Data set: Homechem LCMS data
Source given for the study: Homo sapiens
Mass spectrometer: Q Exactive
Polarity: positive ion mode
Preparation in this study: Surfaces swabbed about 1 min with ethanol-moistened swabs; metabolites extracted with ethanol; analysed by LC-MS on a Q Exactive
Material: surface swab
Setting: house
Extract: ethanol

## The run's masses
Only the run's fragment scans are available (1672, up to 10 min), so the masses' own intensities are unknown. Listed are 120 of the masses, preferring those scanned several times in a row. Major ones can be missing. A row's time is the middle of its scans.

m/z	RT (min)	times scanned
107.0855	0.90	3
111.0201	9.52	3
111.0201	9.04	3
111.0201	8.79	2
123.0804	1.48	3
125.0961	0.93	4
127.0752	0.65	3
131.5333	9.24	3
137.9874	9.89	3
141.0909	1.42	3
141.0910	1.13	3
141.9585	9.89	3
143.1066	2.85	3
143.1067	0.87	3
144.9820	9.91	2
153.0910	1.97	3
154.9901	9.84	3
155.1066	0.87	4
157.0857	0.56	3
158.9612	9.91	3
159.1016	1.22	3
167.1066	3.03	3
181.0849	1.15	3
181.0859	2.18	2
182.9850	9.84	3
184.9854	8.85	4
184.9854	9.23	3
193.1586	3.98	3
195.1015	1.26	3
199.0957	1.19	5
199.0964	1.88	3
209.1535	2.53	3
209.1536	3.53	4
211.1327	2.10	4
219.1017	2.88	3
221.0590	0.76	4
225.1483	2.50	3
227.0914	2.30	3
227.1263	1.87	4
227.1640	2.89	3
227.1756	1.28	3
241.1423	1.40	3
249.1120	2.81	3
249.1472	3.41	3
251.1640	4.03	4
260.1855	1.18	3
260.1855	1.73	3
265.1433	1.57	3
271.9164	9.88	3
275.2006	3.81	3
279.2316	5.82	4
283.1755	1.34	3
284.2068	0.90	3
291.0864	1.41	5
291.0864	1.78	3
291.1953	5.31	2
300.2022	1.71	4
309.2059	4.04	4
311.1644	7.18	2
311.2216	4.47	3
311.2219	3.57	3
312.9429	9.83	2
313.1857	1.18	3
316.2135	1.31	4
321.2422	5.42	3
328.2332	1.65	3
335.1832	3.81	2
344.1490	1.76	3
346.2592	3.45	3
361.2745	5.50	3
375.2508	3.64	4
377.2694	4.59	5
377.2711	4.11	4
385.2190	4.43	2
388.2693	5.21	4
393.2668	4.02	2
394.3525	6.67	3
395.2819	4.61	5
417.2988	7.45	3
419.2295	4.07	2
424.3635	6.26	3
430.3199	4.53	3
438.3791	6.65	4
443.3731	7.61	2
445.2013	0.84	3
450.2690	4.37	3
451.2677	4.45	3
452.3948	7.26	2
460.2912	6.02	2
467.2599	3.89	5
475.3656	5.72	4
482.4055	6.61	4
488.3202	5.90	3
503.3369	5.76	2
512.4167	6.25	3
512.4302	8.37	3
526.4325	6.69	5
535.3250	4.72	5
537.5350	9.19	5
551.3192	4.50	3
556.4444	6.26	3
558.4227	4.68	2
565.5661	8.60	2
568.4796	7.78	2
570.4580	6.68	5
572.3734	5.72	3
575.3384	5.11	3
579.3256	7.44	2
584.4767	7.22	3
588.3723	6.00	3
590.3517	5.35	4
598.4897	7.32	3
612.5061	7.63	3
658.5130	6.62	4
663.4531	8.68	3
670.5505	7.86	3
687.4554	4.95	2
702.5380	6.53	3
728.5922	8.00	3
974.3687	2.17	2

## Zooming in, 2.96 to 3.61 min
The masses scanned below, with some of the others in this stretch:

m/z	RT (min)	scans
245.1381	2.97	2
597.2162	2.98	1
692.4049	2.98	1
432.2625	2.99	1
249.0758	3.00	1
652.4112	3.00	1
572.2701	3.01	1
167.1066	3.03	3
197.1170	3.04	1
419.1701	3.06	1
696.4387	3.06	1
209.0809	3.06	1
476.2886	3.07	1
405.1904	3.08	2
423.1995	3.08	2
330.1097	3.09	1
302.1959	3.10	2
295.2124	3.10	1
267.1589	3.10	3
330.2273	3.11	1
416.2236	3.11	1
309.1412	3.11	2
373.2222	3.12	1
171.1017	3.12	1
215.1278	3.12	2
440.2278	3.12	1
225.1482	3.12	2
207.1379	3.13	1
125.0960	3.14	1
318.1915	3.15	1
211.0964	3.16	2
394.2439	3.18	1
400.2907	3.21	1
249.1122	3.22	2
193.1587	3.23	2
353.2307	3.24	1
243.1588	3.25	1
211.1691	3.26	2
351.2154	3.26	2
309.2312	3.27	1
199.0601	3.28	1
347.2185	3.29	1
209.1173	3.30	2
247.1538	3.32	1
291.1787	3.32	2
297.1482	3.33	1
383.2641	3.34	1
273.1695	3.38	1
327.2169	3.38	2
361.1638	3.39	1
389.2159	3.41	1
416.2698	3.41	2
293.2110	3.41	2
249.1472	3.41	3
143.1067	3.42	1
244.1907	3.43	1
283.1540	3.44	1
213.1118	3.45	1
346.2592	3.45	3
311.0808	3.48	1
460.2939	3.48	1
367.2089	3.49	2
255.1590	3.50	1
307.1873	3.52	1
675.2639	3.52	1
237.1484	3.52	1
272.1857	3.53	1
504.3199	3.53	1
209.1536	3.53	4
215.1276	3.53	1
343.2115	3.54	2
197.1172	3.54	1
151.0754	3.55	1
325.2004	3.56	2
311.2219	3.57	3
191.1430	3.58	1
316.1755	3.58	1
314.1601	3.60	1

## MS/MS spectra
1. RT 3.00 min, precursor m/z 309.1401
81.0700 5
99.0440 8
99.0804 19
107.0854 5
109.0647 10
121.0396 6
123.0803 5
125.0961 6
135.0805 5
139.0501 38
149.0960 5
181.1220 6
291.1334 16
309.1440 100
Fragments with one fitting formula: 149.0960 C10H13O+, 139.0501 C6H7N2O2+, 135.0805 C9H11O+, 125.0961 C8H13O+, 123.0803 C8H11O+, 109.0647 C7H9O+, 107.0854 C8H11+, 99.0804 C6H11O+, 99.0440 C5H7O2+, 81.0700 C6H9+. Formula: undetermined. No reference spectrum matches.

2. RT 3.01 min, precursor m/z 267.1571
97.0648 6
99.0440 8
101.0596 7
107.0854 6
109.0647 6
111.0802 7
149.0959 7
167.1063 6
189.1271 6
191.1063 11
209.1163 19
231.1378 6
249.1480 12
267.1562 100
Best ion formula, uncertain: C13H24NaO4+. A better scan would help confirm this. Confidence 0.50.
Peaks: m/z 97.0648 C6H9O+; m/z 99.0440 C5H7O2+; m/z 101.0596 C5H9O2+; m/z 107.0854 C8H11+; m/z 109.0647 C7H9O+; m/z 111.0802 C7H11O+; m/z 149.0959 C10H13O+; m/z 167.1063 C10H15O2+; m/z 189.1271 C13H17O+; m/z 267.1562 C13H24NaO4+ (precursor)

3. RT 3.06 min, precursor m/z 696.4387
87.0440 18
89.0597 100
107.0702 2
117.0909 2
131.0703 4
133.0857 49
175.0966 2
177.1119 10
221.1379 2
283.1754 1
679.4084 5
Likely HO-PEG15-OH, OCCOCCOCCOCCOCCOCCOCCOCCOCCOCCOCCOCCOCCOCCOCCO (C30H62O16, [M+NH4]+). Confidence 0.89. Class: Organooxygen compounds.
Ranked candidates for C30H62O16 [M+NH4]+: HO-PEG15-OH, OCCOCCOCCOCCOCCOCCOCCOCCOCCOCCOCCOCCOCCOCCOCCO: 0.89; other: 0.11
Peaks: m/z 87.0440 C4H7O2+; m/z 89.0597 C4H9O2+ (piece *CCOCCO); m/z 131.0703 C6H11O3+; m/z 133.0857 C6H13O3+ (piece *CCOCCOCCO); m/z 177.1119 C8H17O4+ (piece *CCOCCOCCOCCO); m/z 679.4084 C30H63O16+ (NH3 lost)

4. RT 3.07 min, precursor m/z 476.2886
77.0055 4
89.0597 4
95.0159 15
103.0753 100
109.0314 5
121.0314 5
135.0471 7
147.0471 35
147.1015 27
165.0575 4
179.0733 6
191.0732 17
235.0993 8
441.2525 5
Best ion formula, uncertain: C20H46NO9S+. Confidence 0.69.
Peaks: m/z 77.0055 C2H5OS+; m/z 89.0597 C4H9O2+; m/z 95.0159 C2H7O2S+; m/z 103.0753 C5H11O2+; m/z 109.0314 C3H9O2S+; m/z 121.0314 C4H9O2S+; m/z 135.0471 C5H11O2S+; m/z 147.0471 C6H11O2S+; m/z 147.1015 C7H15O3+; m/z 165.0575 C6H13O3S+; m/z 179.0733 C7H15O3S+; m/z 191.0732 C8H15O3S+; m/z 235.0993 C10H19O4S+; m/z 441.2525 C20H41O8S+ (H2O + NH3 lost)

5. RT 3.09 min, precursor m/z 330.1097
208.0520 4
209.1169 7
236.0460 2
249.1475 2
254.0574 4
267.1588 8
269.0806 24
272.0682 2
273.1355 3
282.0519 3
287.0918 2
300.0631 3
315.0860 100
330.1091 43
Likely metal adduct ion. Confidence 0.59.

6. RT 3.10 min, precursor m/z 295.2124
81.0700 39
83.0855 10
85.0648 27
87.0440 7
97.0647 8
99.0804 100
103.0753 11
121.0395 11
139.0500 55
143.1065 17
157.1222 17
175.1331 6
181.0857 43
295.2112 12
Best ion formula, uncertain: C14H31O6+. A better scan would help confirm this. Confidence 0.65.
Peaks: m/z 81.0700 C6H9+; m/z 83.0855 C6H11+; m/z 85.0648 C5H9O+; m/z 87.0440 C4H7O2+; m/z 97.0647 C6H9O+; m/z 99.0804 C6H11O+; m/z 103.0753 C5H11O2+; m/z 143.1065 C8H15O2+; m/z 157.1222 C9H17O2+; m/z 175.1331 C9H19O3+; m/z 295.2112 C14H31O6+ (precursor)

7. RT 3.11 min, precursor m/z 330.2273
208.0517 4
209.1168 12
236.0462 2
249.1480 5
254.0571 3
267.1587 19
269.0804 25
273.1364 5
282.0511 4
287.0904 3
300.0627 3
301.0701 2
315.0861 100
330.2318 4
Ion formula C17H32NO5+; adduct and structure open. A better scan would help confirm this. Much of the strong signal is not assigned to this ion.

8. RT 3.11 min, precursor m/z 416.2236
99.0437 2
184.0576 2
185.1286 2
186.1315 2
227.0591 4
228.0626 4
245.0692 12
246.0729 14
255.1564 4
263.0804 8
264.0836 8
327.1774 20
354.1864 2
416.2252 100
Fragments with one fitting formula: 99.0437 C5H7O2+. Formula: undetermined. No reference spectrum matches.

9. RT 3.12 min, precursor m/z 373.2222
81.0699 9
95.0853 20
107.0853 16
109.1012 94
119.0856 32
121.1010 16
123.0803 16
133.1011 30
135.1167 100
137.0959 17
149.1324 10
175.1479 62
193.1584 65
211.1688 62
Likely formula C19H32O7 ([M+H]+, ion C19H33O7+). Confidence 0.96. Class: Fatty Acyls.
Ranked candidates for C19H32O7 [M+H]+: CC1=CC(=O)CC(C)(C)C1CCC(C)OC1OC(CO)C(O)C(O)C1O: 0.12; other: 0.88
Peaks: m/z 81.0699 C6H9+; m/z 95.0853 C7H11+; m/z 107.0853 C8H11+; m/z 109.1012 C8H13+; m/z 119.0856 C9H11+; m/z 121.1010 C9H13+; m/z 123.0803 C8H11O+; m/z 133.1011 C10H13+; m/z 135.1167 C10H15+; m/z 137.0959 C9H13O+; m/z 149.1324 C11H17+; m/z 175.1479 C13H19+; m/z 193.1584 C13H21O+; m/z 211.1688 C13H23O2+

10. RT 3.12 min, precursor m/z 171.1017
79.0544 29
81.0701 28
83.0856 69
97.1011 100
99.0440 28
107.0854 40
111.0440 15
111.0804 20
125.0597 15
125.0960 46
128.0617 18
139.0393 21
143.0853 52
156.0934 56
Likely formula C9H14O3 ([M+H]+, ion C9H15O3+). Confidence 0.75.
Peaks: m/z 79.0544 C6H7+ (C3H8O3 lost); m/z 81.0701 C6H9+ (C3H6O3 lost); m/z 83.0856 C6H11+ (C3H4O3 lost); m/z 97.1011 C7H13+ (C2H2O3 lost); m/z 99.0440 C5H7O2+ (C4H8O lost); m/z 107.0854 C8H11+ (CH2O2 + H2O lost); m/z 111.0440 C6H7O2+ (C3H8O lost); m/z 111.0804 C7H11O+ (C2H4O2 lost); m/z 125.0597 C7H9O2+ (C2H6O lost); m/z 125.0960 C8H13O+ (CH2O2 lost)

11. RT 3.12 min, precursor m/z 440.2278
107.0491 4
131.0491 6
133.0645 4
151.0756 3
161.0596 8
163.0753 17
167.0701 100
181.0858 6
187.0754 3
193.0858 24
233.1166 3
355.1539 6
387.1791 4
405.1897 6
Tentatively 5,5'-Dimethoxysecoisolariciresinol, COc1cc(CC(CO)C(CO)Cc2cc(OC)c(O)c(OC)c2)cc(OC)c1O (C22H30O8, [M+NH4]+). Confidence 0.54. Class: Dibenzylbutane lignans.
Ranked candidates for C22H30O8 [M+NH4]+: 5,5'-Dimethoxysecoisolariciresinol, COc1cc(CC(CO)C(CO)Cc2cc(OC)c(O)c(OC)c2)cc(OC)c1O: 0.54; other: 0.46
Peaks: m/z 107.0491 C7H7O+; m/z 131.0491 C9H7O+; m/z 161.0596 C10H9O2+; m/z 163.0753 C10H11O2+; m/z 167.0701 C9H11O3+; m/z 181.0858 C10H13O3+; m/z 193.0858 C11H13O3+; m/z 355.1539 C21H23O5+; m/z 405.1897 C22H29O7+ (H2O + NH3 lost)

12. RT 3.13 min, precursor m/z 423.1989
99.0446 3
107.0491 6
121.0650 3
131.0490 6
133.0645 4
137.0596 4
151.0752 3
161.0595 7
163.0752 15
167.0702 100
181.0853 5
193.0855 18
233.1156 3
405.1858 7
Tentatively 5,5'-Dimethoxysecoisolariciresinol, COc1cc(CC(CO)C(CO)Cc2cc(OC)c(O)c(OC)c2)cc(OC)c1O (C22H30O8, [M+H]+). Confidence 0.55. Class: Dibenzylbutane lignans.
Ranked candidates for C22H30O8 [M+H]+: 5,5'-Dimethoxysecoisolariciresinol, COc1cc(CC(CO)C(CO)Cc2cc(OC)c(O)c(OC)c2)cc(OC)c1O: 0.55; COc1cc(CC(O)C(O)CC(O)CCc2cc(OC)c(O)c(OC)c2)ccc1O: 0.04; other: 0.41
Peaks: m/z 107.0491 C7H7O+; m/z 131.0490 C9H7O+; m/z 133.0645 C9H9O+; m/z 161.0595 C10H9O2+; m/z 163.0752 C10H11O2+; m/z 167.0702 C9H11O3+; m/z 181.0853 C10H13O3+; m/z 193.0855 C11H13O3+

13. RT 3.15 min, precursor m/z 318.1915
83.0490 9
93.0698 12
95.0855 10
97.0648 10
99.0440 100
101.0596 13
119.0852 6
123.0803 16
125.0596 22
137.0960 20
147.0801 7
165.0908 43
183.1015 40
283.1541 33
Losses from the precursor: H2O + NH3 to 283.1541. Formula candidates: C15H28NO6+, score 0.83. If C15H28NO6+: fragments: 283.1541 C15H23O5+, 183.1015 C10H15O3+, 165.0908 C10H13O2+, 147.0801 C10H11O+, 137.0960 C9H13O+, 125.0596 C7H9O2+, 123.0803 C8H11O+, 119.0852 C9H11+, 101.0596 C5H9O2+, 99.0440 C5H7O2+, 97.0648 C6H9O+, 95.0855 C7H11+, 93.0698 C7H9+, 83.0490 C5H7O+. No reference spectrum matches.

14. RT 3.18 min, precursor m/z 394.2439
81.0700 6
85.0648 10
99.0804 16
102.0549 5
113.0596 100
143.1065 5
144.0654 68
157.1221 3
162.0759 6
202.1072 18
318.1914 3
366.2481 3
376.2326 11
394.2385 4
The ion is best explained as C18H36NO8+.
Peaks: m/z 81.0700 C6H9+; m/z 85.0648 C5H9O+; m/z 99.0804 C6H11O+; m/z 102.0549 C4H8NO2+; m/z 113.0596 C6H9O2+; m/z 143.1065 C8H15O2+; m/z 144.0654 C6H10NO3+; m/z 162.0759 C6H12NO4+; m/z 202.1072 C9H16NO4+; m/z 376.2326 C18H34NO7+ (H2O lost)

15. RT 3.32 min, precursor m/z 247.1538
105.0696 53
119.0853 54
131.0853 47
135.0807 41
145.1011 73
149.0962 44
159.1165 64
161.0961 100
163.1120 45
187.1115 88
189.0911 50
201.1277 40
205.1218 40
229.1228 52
Ion formula C12H23O5+; adduct and structure open. This ion alone may not settle the call. Confidence 0.98.
Peaks: m/z 105.0696 C8H9+; m/z 119.0853 C9H11+; m/z 131.0853 C10H11+; m/z 135.0807 C9H11O+; m/z 145.1011 C11H13+; m/z 149.0962 C10H13O+; m/z 161.0961 C11H13O+; m/z 163.1120 C11H15O+

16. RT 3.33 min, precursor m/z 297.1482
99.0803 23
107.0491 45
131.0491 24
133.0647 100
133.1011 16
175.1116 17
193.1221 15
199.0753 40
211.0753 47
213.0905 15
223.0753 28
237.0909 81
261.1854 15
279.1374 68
Ion formula C19H21O3+; adduct and structure open. Confidence 1.00.
Peaks: m/z 99.0803 C6H11O+; m/z 107.0491 C7H7O+; m/z 131.0491 C9H7O+; m/z 133.0647 C9H9O+; m/z 133.1011 C10H13+; m/z 175.1116 C12H15O+; m/z 193.1221 C12H17O2+; m/z 199.0753 C13H11O2+ (C6H10O lost); m/z 211.0753 C14H11O2+ (C5H10O lost); m/z 213.0905 C14H13O2+ (C5H8O lost); m/z 223.0753 C15H11O2+ (C4H10O lost); m/z 237.0909 C16H13O2+ (C3H8O lost); m/z 279.1374 C19H19O2+ (H2O lost)

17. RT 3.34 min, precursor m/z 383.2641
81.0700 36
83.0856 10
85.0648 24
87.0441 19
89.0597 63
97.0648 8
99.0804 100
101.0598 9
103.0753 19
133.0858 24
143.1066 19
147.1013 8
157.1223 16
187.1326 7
Likely formula C18H38O8 ([M+H]+, ion C18H39O8+). Confidence 0.93. Class: Organooxygen compounds.
Peaks: m/z 81.0700 C6H9+; m/z 83.0856 C6H11+; m/z 85.0648 C5H9O+; m/z 87.0441 C4H7O2+; m/z 89.0597 C4H9O2+; m/z 97.0648 C6H9O+; m/z 99.0804 C6H11O+; m/z 101.0598 C5H9O2+; m/z 103.0753 C5H11O2+; m/z 133.0858 C6H13O3+; m/z 143.1066 C8H15O2+; m/z 147.1013 C7H15O3+; m/z 157.1223 C9H17O2+; m/z 187.1326 C10H19O3+

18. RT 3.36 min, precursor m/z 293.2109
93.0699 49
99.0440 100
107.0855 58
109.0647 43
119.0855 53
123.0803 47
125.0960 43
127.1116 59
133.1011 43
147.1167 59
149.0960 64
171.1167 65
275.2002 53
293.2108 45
Ion formula C18H29O3+; adduct and structure open. Confidence 1.00.
Peaks: m/z 93.0699 C7H9+; m/z 99.0440 C5H7O2+; m/z 107.0855 C8H11+; m/z 109.0647 C7H9O+; m/z 119.0855 C9H11+; m/z 123.0803 C8H11O+; m/z 125.0960 C8H13O+; m/z 127.1116 C8H15O+; m/z 133.1011 C10H13+; m/z 147.1167 C11H15+; m/z 149.0960 C10H13O+; m/z 275.2002 C18H27O2+ (H2O lost); m/z 293.2108 C18H29O3+ (precursor)

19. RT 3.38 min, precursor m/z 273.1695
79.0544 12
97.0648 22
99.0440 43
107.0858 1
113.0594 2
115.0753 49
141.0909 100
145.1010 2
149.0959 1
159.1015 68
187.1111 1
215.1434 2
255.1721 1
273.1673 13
Best ion formula, uncertain: C14H25O5+. This ion alone may not settle the call. Confidence 0.86.
Peaks: m/z 79.0544 C6H7+; m/z 97.0648 C6H9O+; m/z 99.0440 C5H7O2+; m/z 115.0753 C6H11O2+; m/z 141.0909 C8H13O2+; m/z 159.1015 C8H15O3+; m/z 273.1673 C14H25O5+ (precursor)

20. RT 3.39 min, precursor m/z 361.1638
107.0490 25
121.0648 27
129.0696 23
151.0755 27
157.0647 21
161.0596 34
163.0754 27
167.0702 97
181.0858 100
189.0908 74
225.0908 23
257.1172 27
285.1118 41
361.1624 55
Ion formula C20H25O6+; adduct and structure open. Confidence 1.00.
Peaks: m/z 107.0490 C7H7O+; m/z 121.0648 C8H9O+; m/z 129.0696 C10H9+; m/z 151.0755 C9H11O2+; m/z 157.0647 C11H9O+; m/z 161.0596 C10H9O2+; m/z 163.0754 C10H11O2+; m/z 167.0702 C9H11O3+; m/z 181.0858 C10H13O3+; m/z 189.0908 C12H13O2+; m/z 225.0908 C15H13O2+; m/z 257.1172 C16H17O3+; m/z 285.1118 C17H17O4+ (C3H8O2 lost); m/z 361.1624 C20H25O6+ (precursor)

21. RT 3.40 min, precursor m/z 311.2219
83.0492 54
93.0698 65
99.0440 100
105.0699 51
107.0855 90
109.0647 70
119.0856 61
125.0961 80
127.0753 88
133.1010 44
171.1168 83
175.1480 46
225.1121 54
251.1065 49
Ion formula C18H31O4+; adduct and structure open. Confidence 0.96.
Peaks: m/z 83.0492 C5H7O+; m/z 93.0698 C7H9+; m/z 99.0440 C5H7O2+; m/z 105.0699 C8H9+; m/z 107.0855 C8H11+; m/z 109.0647 C7H9O+; m/z 119.0856 C9H11+; m/z 125.0961 C8H13O+; m/z 127.0753 C7H11O2+; m/z 133.1010 C10H13+; m/z 171.1168 C13H15+; m/z 175.1480 C13H19+; m/z 225.1121 C12H17O4+ (C6H14 lost)

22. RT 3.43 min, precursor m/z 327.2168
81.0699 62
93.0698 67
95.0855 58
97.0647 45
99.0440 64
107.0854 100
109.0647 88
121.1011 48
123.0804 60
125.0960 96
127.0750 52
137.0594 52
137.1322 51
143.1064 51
Likely formula C18H30O5 ([M+H]+, ion C18H31O5+). Confidence 0.94.
Peaks: m/z 81.0699 C6H9+; m/z 93.0698 C7H9+; m/z 95.0855 C7H11+; m/z 97.0647 C6H9O+; m/z 99.0440 C5H7O2+; m/z 107.0854 C8H11+; m/z 109.0647 C7H9O+; m/z 121.1011 C9H13+; m/z 123.0804 C8H11O+; m/z 125.0960 C8H13O+; m/z 127.0750 C7H11O2+; m/z 137.0594 C8H9O2+; m/z 137.1322 C10H17+; m/z 143.1064 C8H15O2+

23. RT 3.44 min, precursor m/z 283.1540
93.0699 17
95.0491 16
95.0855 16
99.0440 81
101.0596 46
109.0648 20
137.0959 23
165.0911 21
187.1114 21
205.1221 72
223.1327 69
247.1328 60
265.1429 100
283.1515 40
Ion formula C15H23O5+; adduct and structure open. Confidence 1.00.
Peaks: m/z 93.0699 C7H9+; m/z 95.0491 C6H7O+; m/z 95.0855 C7H11+; m/z 99.0440 C5H7O2+; m/z 101.0596 C5H9O2+; m/z 109.0648 C7H9O+; m/z 137.0959 C9H13O+; m/z 165.0911 C10H13O2+; m/z 187.1114 C13H15O+; m/z 205.1221 C13H17O2+ (C2H6O3 lost); m/z 223.1327 C13H19O3+ (C2H4O2 lost); m/z 247.1328 C15H19O3+ (2 H2O lost); m/z 265.1429 C15H21O4+ (H2O lost); m/z 283.1515 C15H23O5+ (precursor)

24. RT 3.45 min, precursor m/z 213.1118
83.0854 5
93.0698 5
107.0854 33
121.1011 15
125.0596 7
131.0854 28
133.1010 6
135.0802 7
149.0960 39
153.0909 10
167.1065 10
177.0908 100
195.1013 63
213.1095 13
Likely formula C11H16O4 ([M+H]+, ion C11H17O4+). Confidence 0.89.
Peaks: m/z 83.0854 C6H11+; m/z 93.0698 C7H9+; m/z 107.0854 C8H11+; m/z 121.1011 C9H13+ (C2H4O4 lost); m/z 125.0596 C7H9O2+ (C4H8O2 lost); m/z 131.0854 C10H11+; m/z 133.1010 C10H13+ (CH4O4 lost); m/z 135.0802 C9H11O+ (C2H6O3 lost); m/z 149.0960 C10H13O+ (CH2O2 + H2O lost); m/z 153.0909 C9H13O2+ (C2H4O2 lost); m/z 167.1065 C10H15O2+ (CH2O2 lost); m/z 177.0908 C11H13O2+ (2 H2O lost); m/z 195.1013 C11H15O3+ (H2O lost); m/z 213.1095 C11H17O4+ (precursor)

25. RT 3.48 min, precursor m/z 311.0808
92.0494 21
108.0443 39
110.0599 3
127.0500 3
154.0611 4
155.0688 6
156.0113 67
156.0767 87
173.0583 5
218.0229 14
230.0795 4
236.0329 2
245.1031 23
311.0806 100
Sulfadimethoxine, C12H14N4O4S, [M+H]+, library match (level 2). SMILES COc1cc(NS(=O)(=O)c2ccc(N)cc2)nc(OC)n1 Isomers are not excluded.
Peaks: m/z 92.0494 C6H6N+ (piece *c1ccc(N)cc1); m/z 108.0443 C6H6NO+; m/z 110.0599 C6H8NO+; m/z 127.0500 C5H7N2O2+; m/z 154.0611 C6H8N3O2+ (piece *Nc1cc(OC)nc(OC)n1); m/z 156.0113 C6H6NO2S+ (piece *S(=O)(=O)c1ccc(N)cc1); m/z 156.0767 C6H10N3O2+ (piece *Nc1cc(OC)nc(OC)n1); m/z 218.0229 C6H8N3O4S+ (piece *S(=O)(=O)Nc1cc(OC)nc(OC)n1); m/z 245.1031 C12H13N4O2+ (H2O2S lost); m/z 311.0806 C12H15N4O4S+ (precursor)

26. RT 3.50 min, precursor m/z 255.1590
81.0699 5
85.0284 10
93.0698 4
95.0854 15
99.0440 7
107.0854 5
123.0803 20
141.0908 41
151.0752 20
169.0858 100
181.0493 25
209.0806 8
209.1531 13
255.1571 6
Ion formula C14H23O4+; adduct and structure open. Confidence 0.93.
Peaks: m/z 81.0699 C6H9+; m/z 85.0284 C4H5O2+; m/z 93.0698 C7H9+; m/z 95.0854 C7H11+; m/z 99.0440 C5H7O2+; m/z 107.0854 C8H11+; m/z 123.0803 C8H11O+; m/z 141.0908 C8H13O2+; m/z 151.0752 C9H11O2+; m/z 169.0858 C9H13O3+ (C5H10O lost); m/z 209.1531 C13H21O2+ (CH2O2 lost); m/z 255.1571 C14H23O4+ (precursor)

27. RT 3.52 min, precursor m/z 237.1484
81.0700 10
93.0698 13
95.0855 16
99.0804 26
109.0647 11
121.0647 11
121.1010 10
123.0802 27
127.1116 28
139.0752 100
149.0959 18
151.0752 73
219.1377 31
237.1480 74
Ion formula C14H21O3+; adduct and structure open. Confidence 1.00.
Peaks: m/z 81.0700 C6H9+; m/z 93.0698 C7H9+; m/z 95.0855 C7H11+; m/z 99.0804 C6H11O+; m/z 109.0647 C7H9O+; m/z 121.0647 C8H9O+; m/z 121.1010 C9H13+; m/z 123.0802 C8H11O+; m/z 127.1116 C8H15O+; m/z 139.0752 C8H11O2+ (C6H10O lost); m/z 149.0959 C10H13O+ (C4H8O2 lost); m/z 151.0752 C9H11O2+ (C5H10O lost); m/z 219.1377 C14H19O2+ (H2O lost); m/z 237.1480 C14H21O3+ (precursor)

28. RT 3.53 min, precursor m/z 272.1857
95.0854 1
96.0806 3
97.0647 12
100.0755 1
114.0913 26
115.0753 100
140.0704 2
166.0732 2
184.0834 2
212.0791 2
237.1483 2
Ion formula C14H26NO4+; adduct and structure open. Confidence 0.97.
Peaks: m/z 97.0647 C6H9O+; m/z 114.0913 C6H12NO+; m/z 115.0753 C6H11O2+

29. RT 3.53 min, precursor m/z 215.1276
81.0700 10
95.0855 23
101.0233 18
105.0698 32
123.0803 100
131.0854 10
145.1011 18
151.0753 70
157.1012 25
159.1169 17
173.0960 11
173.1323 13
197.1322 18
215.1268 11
Likely formula C11H18O4 ([M+H]+, ion C11H19O4+). Confidence 0.94.
Peaks: m/z 81.0700 C6H9+; m/z 95.0855 C7H11+; m/z 101.0233 C4H5O3+; m/z 105.0698 C8H9+; m/z 123.0803 C8H11O+ (C3H8O3 lost); m/z 131.0854 C10H11+; m/z 151.0753 C9H11O2+; m/z 215.1268 C11H19O4+ (precursor)

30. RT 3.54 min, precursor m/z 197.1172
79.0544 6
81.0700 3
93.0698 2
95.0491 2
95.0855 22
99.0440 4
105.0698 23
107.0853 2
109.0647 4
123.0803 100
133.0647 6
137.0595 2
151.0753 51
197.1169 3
Comes out with scan 29, and the two masses fit one molecule, C11H18O4, as [M+H]+ there and [M+H-H2O]+ here. That would make the ion C11H17O3+.
Peaks: m/z 79.0544 C6H7+; m/z 95.0855 C7H11+; m/z 99.0440 C5H7O2+ (C6H10O lost); m/z 105.0698 C8H9+ (C3H8O3 lost); m/z 123.0803 C8H11O+ (C3H6O2 lost); m/z 133.0647 C9H9O+; m/z 151.0753 C9H11O2+ (C2H6O lost); m/z 197.1169 C11H17O3+ (precursor)

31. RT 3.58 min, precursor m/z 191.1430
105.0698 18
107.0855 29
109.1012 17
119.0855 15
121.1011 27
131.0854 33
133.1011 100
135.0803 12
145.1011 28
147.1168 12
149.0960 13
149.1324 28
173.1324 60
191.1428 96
Ion formula C13H19O+; adduct and structure open. Confidence 1.00.
Peaks: m/z 105.0698 C8H9+ (C5H10O lost); m/z 107.0855 C8H11+ (C5H8O lost); m/z 109.1012 C8H13+ (C5H6O lost); m/z 119.0855 C9H11+ (C4H8O lost); m/z 121.1011 C9H13+ (C4H6O lost); m/z 131.0854 C10H11+ (C3H8O lost); m/z 133.1011 C10H13+ (C3H6O lost); m/z 135.0803 C9H11O+ (C4H8 lost); m/z 145.1011 C11H13+ (C2H6O lost); m/z 147.1168 C11H15+ (C2H4O lost); m/z 149.0960 C10H13O+ (C3H6 lost); m/z 149.1324 C11H17+ (C2H2O lost); m/z 173.1324 C13H17+ (H2O lost); m/z 191.1428 C13H19O+ (precursor)

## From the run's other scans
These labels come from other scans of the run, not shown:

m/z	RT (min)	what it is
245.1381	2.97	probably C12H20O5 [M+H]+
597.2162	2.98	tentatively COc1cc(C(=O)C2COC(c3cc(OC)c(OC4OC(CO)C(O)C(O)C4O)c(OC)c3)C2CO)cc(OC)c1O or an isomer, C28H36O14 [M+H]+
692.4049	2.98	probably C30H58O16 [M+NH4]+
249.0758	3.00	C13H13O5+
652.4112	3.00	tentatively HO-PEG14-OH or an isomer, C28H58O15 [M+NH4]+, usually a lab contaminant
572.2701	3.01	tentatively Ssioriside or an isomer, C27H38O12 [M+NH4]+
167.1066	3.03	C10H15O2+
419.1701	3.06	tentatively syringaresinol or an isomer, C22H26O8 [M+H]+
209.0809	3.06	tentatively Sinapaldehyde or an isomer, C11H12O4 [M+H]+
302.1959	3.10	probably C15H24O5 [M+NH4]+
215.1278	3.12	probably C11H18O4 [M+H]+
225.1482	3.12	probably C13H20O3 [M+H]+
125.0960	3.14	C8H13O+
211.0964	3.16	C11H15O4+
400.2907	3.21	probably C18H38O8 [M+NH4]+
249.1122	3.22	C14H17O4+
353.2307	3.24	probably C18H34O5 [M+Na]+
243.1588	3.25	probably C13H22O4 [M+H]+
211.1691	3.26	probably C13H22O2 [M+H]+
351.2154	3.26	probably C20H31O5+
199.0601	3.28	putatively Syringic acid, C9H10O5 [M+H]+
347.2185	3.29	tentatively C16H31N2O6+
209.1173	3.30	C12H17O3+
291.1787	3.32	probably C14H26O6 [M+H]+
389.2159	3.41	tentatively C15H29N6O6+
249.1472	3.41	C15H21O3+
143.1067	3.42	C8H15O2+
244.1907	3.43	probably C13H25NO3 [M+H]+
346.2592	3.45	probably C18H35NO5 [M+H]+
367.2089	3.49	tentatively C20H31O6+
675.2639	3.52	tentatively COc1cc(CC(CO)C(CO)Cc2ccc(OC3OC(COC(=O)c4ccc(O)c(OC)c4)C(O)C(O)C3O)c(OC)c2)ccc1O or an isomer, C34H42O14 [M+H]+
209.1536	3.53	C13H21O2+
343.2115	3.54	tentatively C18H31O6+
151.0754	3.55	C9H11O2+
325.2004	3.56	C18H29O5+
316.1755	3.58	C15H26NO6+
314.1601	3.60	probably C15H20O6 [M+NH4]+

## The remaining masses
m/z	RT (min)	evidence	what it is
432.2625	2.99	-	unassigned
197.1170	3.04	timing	probably [M+H-H2O]+ of the molecule that gives 215.1278 (C11H18O4)
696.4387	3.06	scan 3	likely HO-PEG15-OH, C30H62O16 [M+NH4]+, usually a lab contaminant
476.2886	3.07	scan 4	tentatively C20H46NO9S+
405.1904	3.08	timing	probably [M+H-H2O]+ of the molecule that gives 423.1995 (tentatively 5,5'-Dimethoxysecoisolariciresinol)
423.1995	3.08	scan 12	tentatively 5,5'-Dimethoxysecoisolariciresinol, C22H30O8 [M+H]+
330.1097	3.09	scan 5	probably a metal adduct ion
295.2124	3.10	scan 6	tentatively C14H31O6+
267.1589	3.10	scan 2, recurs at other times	tentatively C13H24NaO4+ (perhaps background, or a peak's tail)
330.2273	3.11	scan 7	probably C17H32NO5+ (the spectrum may be mixed)
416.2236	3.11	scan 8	unassigned
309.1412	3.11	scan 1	unassigned
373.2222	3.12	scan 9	probably C19H32O7 [M+H]+
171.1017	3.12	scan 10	probably C9H14O3 [M+H]+
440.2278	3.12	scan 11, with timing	probably [M+NH4]+ of the molecule that gives 423.1995 (tentatively 5,5'-Dimethoxysecoisolariciresinol)
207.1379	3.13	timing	probably [M+H-H2O]+ of the molecule that gives 225.1482 (C13H20O3)
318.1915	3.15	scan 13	unassigned
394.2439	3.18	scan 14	C18H36NO8+
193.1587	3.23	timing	probably [M+H-H2O]+ of the molecule that gives 211.1691 (C13H22O2)
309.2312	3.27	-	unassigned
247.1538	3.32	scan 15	probably C12H23O5+
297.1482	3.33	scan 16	C19H21O3+
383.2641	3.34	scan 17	probably C18H38O8 [M+H]+
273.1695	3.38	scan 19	tentatively C14H25O5+
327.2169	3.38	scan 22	probably C18H30O5 [M+H]+
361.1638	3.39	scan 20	C20H25O6+
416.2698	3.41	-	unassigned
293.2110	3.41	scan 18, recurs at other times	C18H29O3+ (perhaps background, or a peak's tail)
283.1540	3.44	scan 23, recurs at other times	C15H23O5+ (perhaps background, or a peak's tail)
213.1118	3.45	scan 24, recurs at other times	probably C11H16O4 [M+H]+ (perhaps background, or a peak's tail)
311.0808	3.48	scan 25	putatively Sulfadimethoxine, C12H14N4O4S [M+H]+, often an added standard
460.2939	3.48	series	probably an ethoxylated polymer, in a series with steps of C2H4O
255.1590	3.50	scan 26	C14H23O4+
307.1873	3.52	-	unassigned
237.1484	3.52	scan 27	C14H21O3+
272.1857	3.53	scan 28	C14H26NO4+
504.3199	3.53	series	probably an ethoxylated polymer, in a series with steps of C2H4O
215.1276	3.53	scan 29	probably C11H18O4 [M+H]+
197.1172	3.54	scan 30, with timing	probably [M+H-H2O]+ of the molecule that gives 215.1276 (C11H18O4)
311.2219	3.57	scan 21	C18H31O4+
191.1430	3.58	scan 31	C13H19O+

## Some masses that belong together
- At 3.08 min, 3 masses probably come from one molecule, tentatively 5,5'-Dimethoxysecoisolariciresinol (C22H30O8): 423.1995 [M+H]+, 440.2278 [M+NH4]+ and 405.1904 [M+H-H2O]+.
- At 3.12 min, 2 masses probably come from one molecule, C11H18O4: 215.1278 [M+H]+ and 197.1170 [M+H-H2O]+.
- At 3.12 min, 2 masses probably come from one molecule, C13H20O3: 225.1482 [M+H]+ and 207.1379 [M+H-H2O]+.
- At 3.26 min, 2 masses probably come from one molecule, C13H22O2: 211.1691 [M+H]+ and 193.1587 [M+H-H2O]+.
- At 3.53 min, 2 masses probably come from one molecule, C11H18O4: 215.1276 [M+H]+ and 197.1172 [M+H-H2O]+.